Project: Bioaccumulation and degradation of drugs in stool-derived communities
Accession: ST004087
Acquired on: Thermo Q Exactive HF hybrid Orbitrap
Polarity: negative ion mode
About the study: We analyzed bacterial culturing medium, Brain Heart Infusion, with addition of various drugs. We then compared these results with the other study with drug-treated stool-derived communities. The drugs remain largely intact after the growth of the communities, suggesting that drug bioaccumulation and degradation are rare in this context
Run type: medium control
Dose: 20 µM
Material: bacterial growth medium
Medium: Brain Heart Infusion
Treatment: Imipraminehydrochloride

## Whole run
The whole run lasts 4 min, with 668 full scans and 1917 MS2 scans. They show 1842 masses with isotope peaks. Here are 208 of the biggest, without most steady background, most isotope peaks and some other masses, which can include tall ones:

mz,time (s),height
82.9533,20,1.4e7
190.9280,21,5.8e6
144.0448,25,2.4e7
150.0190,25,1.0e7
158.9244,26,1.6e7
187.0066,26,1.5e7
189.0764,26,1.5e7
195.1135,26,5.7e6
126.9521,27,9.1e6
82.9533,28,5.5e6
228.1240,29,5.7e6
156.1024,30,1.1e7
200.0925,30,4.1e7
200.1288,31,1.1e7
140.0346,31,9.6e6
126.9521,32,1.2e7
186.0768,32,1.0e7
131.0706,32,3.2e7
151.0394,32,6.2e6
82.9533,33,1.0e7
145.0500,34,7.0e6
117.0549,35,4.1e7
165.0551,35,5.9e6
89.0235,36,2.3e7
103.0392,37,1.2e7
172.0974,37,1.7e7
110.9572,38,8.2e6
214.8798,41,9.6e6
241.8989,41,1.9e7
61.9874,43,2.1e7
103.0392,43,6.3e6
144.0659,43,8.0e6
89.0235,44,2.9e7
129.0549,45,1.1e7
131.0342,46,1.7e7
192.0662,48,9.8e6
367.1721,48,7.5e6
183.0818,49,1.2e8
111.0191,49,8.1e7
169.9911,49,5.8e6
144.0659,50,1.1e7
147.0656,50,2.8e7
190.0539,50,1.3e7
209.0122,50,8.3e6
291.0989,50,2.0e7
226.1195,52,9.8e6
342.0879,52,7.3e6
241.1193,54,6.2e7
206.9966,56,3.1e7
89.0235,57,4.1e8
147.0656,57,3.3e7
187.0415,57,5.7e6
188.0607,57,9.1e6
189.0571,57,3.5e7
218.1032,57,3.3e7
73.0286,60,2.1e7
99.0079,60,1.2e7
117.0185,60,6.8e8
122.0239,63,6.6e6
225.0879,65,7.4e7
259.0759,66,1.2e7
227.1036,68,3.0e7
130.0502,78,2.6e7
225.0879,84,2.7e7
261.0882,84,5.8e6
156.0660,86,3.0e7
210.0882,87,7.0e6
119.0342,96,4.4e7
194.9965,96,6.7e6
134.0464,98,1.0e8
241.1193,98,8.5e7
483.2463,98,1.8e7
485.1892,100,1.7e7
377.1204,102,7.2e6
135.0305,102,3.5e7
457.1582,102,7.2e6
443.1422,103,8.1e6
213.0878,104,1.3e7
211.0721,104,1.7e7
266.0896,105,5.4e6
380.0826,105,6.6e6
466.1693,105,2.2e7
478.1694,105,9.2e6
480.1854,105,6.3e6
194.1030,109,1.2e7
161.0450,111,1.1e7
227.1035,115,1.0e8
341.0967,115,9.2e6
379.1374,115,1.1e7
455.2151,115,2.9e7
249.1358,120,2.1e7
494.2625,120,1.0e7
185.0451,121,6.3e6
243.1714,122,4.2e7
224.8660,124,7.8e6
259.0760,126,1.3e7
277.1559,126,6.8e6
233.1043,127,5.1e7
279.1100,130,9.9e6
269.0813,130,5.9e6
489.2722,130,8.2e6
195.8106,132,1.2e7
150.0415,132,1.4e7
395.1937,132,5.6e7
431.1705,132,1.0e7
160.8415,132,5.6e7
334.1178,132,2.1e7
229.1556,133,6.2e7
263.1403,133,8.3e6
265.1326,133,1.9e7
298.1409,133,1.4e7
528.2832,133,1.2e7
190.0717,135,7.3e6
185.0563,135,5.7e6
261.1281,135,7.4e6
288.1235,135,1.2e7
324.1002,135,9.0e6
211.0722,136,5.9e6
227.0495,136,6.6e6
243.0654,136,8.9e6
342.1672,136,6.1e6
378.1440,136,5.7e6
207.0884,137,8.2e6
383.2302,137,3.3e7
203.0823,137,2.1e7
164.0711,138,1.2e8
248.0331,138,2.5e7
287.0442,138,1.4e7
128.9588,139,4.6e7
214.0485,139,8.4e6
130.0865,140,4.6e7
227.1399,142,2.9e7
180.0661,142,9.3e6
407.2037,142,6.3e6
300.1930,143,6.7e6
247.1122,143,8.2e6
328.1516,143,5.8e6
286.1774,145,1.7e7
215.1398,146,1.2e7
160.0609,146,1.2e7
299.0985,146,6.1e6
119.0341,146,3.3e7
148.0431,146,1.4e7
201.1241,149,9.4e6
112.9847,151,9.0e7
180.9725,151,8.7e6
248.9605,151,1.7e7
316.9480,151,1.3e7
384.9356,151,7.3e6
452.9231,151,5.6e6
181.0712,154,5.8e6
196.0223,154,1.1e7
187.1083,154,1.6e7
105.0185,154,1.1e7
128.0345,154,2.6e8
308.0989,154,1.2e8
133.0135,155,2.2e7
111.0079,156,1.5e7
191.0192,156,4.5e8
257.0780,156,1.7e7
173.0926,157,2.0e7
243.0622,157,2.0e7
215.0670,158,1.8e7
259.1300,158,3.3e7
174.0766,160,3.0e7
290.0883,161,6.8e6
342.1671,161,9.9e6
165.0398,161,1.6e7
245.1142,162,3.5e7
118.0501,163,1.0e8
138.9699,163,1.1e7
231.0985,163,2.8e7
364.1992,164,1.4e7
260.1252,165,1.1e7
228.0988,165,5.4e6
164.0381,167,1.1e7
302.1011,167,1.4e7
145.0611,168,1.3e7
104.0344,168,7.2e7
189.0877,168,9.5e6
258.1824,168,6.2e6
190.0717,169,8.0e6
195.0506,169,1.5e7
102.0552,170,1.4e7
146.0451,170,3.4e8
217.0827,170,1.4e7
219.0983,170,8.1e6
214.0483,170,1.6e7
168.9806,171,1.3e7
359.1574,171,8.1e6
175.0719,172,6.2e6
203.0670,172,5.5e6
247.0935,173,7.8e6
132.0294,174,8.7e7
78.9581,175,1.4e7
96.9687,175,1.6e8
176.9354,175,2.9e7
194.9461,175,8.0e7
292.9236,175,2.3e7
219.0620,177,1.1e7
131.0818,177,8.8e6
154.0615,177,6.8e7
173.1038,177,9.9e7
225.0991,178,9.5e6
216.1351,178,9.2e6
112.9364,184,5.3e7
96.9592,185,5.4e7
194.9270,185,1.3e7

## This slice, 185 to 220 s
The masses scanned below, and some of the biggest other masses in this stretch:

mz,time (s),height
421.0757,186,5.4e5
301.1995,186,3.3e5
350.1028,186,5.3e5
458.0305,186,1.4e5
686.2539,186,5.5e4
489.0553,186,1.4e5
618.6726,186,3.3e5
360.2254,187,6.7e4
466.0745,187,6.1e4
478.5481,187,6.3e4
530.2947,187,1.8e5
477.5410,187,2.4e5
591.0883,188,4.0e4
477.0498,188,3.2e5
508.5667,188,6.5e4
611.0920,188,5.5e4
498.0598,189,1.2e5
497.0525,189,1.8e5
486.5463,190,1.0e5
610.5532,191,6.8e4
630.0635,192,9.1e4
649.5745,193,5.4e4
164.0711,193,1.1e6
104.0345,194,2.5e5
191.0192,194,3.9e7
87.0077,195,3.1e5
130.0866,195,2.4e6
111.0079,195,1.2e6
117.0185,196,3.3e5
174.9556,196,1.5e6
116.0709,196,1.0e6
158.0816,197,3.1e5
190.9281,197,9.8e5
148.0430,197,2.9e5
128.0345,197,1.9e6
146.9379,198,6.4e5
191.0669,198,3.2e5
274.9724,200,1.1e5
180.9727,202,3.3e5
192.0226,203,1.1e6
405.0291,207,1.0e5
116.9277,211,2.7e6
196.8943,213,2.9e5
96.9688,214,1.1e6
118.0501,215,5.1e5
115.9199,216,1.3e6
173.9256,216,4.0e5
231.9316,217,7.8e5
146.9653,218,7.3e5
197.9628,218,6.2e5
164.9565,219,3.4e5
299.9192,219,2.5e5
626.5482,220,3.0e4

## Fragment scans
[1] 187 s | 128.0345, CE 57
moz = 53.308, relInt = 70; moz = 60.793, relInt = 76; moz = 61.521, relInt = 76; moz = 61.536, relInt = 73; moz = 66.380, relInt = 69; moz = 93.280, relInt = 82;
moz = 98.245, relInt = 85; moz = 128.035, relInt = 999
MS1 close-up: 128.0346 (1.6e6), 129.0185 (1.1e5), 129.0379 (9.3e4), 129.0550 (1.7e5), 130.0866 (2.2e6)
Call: Best ion formula, uncertain: C5H6NO3-. This scan alone may not settle the call.

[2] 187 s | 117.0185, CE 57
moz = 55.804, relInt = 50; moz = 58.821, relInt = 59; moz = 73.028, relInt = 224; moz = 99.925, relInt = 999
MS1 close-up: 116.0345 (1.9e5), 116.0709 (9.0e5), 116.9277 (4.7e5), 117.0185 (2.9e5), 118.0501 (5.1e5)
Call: Composition C4H5O4-; not identified further. The spectrum may be mixed.

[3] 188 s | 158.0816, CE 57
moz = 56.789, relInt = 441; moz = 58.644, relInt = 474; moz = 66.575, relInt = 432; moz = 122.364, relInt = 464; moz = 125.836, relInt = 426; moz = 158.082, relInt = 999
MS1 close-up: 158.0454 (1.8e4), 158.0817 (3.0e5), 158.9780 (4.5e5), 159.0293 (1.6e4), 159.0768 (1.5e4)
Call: Best ion formula, uncertain: C7H12NO3-. This scan alone may not settle the call. Some main peaks are unassigned, so the spectrum may be mixed.

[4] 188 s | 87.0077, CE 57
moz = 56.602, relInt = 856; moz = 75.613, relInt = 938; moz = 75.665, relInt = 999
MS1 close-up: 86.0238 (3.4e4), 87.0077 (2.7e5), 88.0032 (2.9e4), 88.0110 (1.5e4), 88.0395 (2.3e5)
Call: Best ion formula, uncertain: C3H3O3-. Another ion of the same compound would help confirm this. Some main peaks are unassigned, so the spectrum may be mixed.

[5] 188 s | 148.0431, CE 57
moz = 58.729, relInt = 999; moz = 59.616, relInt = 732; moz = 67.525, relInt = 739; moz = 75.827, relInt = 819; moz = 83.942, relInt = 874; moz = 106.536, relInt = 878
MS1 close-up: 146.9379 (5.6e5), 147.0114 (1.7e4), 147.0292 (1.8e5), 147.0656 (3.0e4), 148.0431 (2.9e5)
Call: Best ion formula, uncertain: C5H8NO4-. What was isolated is the M+2 isotope of that ion.

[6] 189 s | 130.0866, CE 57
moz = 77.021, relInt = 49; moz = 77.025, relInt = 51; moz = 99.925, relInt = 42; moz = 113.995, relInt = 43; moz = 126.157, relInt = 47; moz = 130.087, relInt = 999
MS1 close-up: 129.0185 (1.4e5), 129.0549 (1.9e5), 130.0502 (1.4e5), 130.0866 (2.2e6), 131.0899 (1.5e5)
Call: Best ion formula, uncertain: C6H12NO2-.

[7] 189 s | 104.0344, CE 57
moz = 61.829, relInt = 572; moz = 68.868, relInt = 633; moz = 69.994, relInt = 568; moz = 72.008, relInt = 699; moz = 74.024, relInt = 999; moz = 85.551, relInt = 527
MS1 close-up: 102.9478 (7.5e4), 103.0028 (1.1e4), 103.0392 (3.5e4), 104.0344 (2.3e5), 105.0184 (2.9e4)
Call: Composition C3H6NO3-; not identified further. Confidence 1.00.
Fragment ions:
- 74.024: C2H4NO2-
- 72.008: C2H2NO2-
- 69.994: C2NO2-

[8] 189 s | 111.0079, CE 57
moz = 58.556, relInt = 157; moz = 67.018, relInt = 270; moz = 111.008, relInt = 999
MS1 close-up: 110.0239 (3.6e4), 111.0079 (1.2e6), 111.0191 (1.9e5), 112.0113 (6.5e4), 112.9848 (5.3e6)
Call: Likely formula C5H4O3 ([M-H]-, ion C5H3O3-). This scan alone may not settle the call. Confidence 0.73.
Fragment ions:
- 111.008: C5H3O3- (precursor)
- 67.018: C4H3O-
Chance of each structure for C5H4O3 [M-H]-:
- 3-Furoic acid, O=C(O)c1ccoc1: 0.29
- 2-Furoic acid, O=C(O)c1ccco1: 0.05
- Itaconic anhydride, C=C1CC(=O)OC1=O: 0.03
- other: 0.63

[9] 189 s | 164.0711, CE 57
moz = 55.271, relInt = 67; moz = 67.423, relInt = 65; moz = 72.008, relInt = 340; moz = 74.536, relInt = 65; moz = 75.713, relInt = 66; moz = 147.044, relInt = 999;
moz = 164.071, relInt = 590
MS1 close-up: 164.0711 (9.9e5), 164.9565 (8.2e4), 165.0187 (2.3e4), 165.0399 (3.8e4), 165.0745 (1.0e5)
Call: Best structure, with high confidence: Phenylalanine, NC(Cc1ccccc1)C(=O)O (C9H11NO2, [M-H]-). Confidence 0.97. Class: Carboxylic acids and derivatives.
Fragment ions:
- 164.071: C9H10NO2- (precursor)
- 147.044: C9H7O2-
- 72.008: C2H2NO2-
Chance of each structure for C9H11NO2 [M-H]-:
- Phenylalanine, NC(Cc1ccccc1)C(=O)O: 0.97
- other: 0.03

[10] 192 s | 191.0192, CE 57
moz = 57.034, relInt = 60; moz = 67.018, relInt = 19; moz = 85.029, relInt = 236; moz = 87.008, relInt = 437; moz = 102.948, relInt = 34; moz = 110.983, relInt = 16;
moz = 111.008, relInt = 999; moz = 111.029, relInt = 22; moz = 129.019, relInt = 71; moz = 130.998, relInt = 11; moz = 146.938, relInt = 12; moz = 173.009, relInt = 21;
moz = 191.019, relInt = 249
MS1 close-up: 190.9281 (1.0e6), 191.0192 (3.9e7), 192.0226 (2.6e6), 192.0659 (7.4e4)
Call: Level 2: Citric acid | C6H8O7 | [M-H]- | O=C(O)CC(O)(CC(=O)O)C(=O)O. Class: Organic acids and derivatives > Carboxylic acids and derivatives.
Fragment ions:
- 191.019: C6H7O7- (precursor)
- 173.009: C6H5O6-
- 130.998: C4H3O5- (*C(O)(CC(=O)O)C(=O)O)
- 129.019: C5H5O4-
- 111.008: C5H3O3-
- 87.008: C3H3O3-
- 85.029: C4H5O2-
- 57.034: C3H5O-

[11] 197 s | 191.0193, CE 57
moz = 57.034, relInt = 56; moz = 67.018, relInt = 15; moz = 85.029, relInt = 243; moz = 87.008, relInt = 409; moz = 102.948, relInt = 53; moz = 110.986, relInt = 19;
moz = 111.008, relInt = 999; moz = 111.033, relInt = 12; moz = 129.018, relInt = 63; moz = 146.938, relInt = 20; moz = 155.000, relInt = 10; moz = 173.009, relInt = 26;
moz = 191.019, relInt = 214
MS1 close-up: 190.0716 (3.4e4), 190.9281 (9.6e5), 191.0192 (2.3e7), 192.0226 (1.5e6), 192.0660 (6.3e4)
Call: [M-H]- of Citric acid (C6H8O7); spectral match. O=C(O)CC(O)(CC(=O)O)C(=O)O. (Carboxylic acids and derivatives).
Fragment ions:
- 191.019: C6H7O7- (precursor)
- 173.009: C6H5O6-
- 129.018: C5H5O4-
- 111.008: C5H3O3-
- 87.008: C3H3O3-
- 85.029: C4H5O2-
- 57.034: C3H5O-

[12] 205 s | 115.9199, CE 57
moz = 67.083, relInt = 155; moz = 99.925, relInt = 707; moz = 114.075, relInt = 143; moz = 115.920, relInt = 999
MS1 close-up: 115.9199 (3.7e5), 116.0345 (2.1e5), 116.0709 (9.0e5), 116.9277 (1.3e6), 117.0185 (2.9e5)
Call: Reads as inorganic or metal-containing ion. This scan alone may not settle the call. Confidence 0.78. The spectrum may be mixed.

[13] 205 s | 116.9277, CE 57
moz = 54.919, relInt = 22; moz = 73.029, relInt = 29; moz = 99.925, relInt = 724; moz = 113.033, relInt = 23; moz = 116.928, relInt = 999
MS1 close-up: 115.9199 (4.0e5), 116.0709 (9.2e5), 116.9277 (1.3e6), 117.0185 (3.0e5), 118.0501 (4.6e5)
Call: Reads as inorganic or metal-containing ion. Confidence 0.65.

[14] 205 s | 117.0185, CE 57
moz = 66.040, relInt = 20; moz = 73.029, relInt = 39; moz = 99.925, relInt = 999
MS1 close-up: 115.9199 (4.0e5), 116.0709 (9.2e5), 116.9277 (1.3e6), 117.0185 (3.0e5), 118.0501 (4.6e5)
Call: Composition C4H5O4-; not identified further. This scan alone may not settle the call. The spectrum may be mixed.

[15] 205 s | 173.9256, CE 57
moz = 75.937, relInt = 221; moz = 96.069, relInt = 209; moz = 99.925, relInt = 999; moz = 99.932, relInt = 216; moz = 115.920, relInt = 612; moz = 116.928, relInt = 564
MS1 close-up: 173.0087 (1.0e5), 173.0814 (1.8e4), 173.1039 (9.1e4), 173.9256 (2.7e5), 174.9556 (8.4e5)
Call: Reads as metal adduct ion. Confidence 0.86.

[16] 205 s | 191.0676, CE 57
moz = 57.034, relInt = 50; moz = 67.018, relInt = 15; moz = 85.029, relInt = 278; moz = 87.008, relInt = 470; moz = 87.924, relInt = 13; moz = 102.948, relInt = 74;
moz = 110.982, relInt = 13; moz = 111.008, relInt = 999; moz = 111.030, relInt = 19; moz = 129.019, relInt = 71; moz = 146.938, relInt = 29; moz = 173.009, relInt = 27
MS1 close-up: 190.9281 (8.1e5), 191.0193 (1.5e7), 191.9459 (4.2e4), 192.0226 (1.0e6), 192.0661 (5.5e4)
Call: Best ion formula, uncertain: C6H11N2O5-. Confidence 0.80. The spectrum may be mixed.
Fragment ions:
- 129.019: C5H5O4-
- 111.008: C5H3O3-
- 87.008: C3H3O3-
- 85.029: C4H5O2-
- 57.034: C3H5O-

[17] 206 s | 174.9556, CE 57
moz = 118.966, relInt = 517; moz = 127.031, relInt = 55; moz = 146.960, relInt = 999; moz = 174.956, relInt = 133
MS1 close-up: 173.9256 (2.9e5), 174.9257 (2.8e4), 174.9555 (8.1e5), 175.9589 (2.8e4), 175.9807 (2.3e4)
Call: Best ion formula, uncertain: CH5O6P2-. Confidence 0.52.
Fragment ions:
- 174.956: CH5O6P2- (precursor)
- 146.960: H5O5P2-
Chance of each structure for CH6O6P2 [M-H]-:
- Medronic acid, O=P(O)(O)CP(=O)(O)O: 0.41
- other: 0.59

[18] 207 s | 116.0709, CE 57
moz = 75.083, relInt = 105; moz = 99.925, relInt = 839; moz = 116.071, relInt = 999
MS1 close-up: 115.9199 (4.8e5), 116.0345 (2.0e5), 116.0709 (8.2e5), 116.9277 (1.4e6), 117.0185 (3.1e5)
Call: Best ion formula, uncertain: C5H10NO2-. This scan alone may not settle the call.

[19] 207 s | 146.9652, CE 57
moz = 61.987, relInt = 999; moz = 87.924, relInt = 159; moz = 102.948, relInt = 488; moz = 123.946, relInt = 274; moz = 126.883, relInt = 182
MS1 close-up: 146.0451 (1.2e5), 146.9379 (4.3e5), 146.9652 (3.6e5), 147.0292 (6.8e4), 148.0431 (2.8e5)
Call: Reads as inorganic or metal-containing ion. Confidence 0.65. The spectrum may be mixed.

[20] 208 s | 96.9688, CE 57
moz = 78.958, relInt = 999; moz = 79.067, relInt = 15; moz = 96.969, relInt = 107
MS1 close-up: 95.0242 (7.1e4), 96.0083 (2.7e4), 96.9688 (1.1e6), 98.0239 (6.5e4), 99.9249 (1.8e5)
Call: Best ion formula, uncertain: CH2ClO3-. This scan alone may not settle the call. Confidence 0.79.
Fragment ions:
- 96.969: CH2ClO3- (precursor)
- 78.958: CClO2-

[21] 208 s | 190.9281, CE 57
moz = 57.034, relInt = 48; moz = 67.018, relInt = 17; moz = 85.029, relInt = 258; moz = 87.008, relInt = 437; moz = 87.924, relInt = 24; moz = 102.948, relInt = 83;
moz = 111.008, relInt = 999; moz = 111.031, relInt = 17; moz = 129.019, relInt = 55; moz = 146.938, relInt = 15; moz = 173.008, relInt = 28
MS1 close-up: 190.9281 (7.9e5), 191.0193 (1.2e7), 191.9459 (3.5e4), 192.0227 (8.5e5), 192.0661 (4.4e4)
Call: Reads as inorganic or metal-containing ion. This scan alone may not settle the call. Confidence 0.78. The spectrum may be mixed.

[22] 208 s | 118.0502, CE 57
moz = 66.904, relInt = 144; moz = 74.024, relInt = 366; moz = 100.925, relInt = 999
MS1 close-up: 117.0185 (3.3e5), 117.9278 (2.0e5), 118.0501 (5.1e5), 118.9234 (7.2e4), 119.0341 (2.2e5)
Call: Best ion formula, uncertain: C4H8NO3-.

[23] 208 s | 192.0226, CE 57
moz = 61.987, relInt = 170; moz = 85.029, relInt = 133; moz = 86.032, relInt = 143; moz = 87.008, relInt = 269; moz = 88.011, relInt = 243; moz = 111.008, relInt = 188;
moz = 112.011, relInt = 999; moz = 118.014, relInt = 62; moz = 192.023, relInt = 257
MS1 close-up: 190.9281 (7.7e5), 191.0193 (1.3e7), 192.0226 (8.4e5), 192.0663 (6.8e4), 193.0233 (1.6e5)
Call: Composition C6H7O7-; not identified further. What was isolated is the M+1 isotope of that ion.

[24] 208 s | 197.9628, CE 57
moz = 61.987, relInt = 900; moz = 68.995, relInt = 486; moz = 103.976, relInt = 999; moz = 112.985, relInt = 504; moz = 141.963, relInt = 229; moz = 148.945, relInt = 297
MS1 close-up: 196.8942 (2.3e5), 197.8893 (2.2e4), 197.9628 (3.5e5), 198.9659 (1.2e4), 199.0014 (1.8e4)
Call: Probably not a sample metabolite as such: salt cluster ion, C2NO5F3Na-. Confidence 0.97.

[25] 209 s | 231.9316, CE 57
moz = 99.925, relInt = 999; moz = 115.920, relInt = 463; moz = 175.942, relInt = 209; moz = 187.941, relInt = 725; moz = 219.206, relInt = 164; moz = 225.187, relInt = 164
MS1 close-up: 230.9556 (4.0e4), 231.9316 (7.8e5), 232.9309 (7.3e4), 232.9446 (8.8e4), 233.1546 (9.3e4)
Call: Reads as inorganic or metal-containing ion. Confidence 0.80.

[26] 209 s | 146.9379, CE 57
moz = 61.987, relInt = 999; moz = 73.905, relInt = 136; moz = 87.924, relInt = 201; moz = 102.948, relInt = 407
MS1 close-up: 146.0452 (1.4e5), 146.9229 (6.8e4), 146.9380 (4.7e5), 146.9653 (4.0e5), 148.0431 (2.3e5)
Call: Reads as inorganic or metal-containing ion. Confidence 0.80. The spectrum may be mixed.

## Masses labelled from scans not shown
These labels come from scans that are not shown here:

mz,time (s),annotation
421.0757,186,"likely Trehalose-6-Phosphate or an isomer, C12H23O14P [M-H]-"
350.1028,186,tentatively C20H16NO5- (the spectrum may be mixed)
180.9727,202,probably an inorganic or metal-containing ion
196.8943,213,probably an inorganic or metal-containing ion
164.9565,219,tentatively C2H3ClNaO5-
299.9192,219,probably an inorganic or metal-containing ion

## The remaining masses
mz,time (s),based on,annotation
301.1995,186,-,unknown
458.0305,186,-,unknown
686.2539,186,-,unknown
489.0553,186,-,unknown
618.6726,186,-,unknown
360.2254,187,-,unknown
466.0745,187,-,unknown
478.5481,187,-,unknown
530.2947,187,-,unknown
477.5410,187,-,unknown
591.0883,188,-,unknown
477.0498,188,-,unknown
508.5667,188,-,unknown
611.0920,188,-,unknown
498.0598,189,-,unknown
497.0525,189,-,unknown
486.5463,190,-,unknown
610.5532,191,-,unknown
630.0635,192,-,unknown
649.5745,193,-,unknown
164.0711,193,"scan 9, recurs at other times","Phenylalanine, C9H11NO2 [M-H]- (perhaps background, or a peak's tail)"
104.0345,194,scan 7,C3H6NO3-
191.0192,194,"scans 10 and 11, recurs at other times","putatively Citric acid, C6H8O7 [M-H]- (perhaps background, or a peak's tail)"
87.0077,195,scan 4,tentatively C3H3O3- (the spectrum may be mixed)
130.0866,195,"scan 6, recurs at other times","tentatively C6H12NO2- (perhaps background, or a peak's tail)"
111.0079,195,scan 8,probably C5H4O3 [M-H]-
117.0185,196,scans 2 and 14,probably C4H5O4- (the spectrum may be mixed)
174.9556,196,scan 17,tentatively CH5O6P2-
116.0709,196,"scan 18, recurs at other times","tentatively C5H10NO2- (perhaps background, or a peak's tail)"
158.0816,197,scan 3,tentatively C7H12NO3- (the spectrum may be mixed)
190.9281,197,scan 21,probably an inorganic or metal-containing ion
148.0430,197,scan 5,perhaps an isotope peak of C5H8NO4-
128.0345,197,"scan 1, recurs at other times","tentatively C5H6NO3- (perhaps background, or a peak's tail)"
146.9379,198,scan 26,probably an inorganic or metal-containing ion
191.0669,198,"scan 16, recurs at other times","tentatively C6H11N2O5- (the spectrum may be mixed) (perhaps background, or a peak's tail)"
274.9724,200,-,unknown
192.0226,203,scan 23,perhaps an isotope peak of C6H7O7-
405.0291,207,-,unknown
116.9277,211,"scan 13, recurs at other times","probably an inorganic or metal-containing ion (perhaps background, or a peak's tail)"
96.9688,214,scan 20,tentatively CH2ClO3-
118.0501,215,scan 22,tentatively C4H8NO3-
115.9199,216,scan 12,probably an inorganic or metal-containing ion
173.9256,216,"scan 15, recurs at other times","probably a metal adduct ion (perhaps background, or a peak's tail)"
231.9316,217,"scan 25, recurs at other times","probably an inorganic or metal-containing ion (perhaps background, or a peak's tail)"
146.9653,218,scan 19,probably an inorganic or metal-containing ion
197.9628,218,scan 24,probably a salt cluster ion
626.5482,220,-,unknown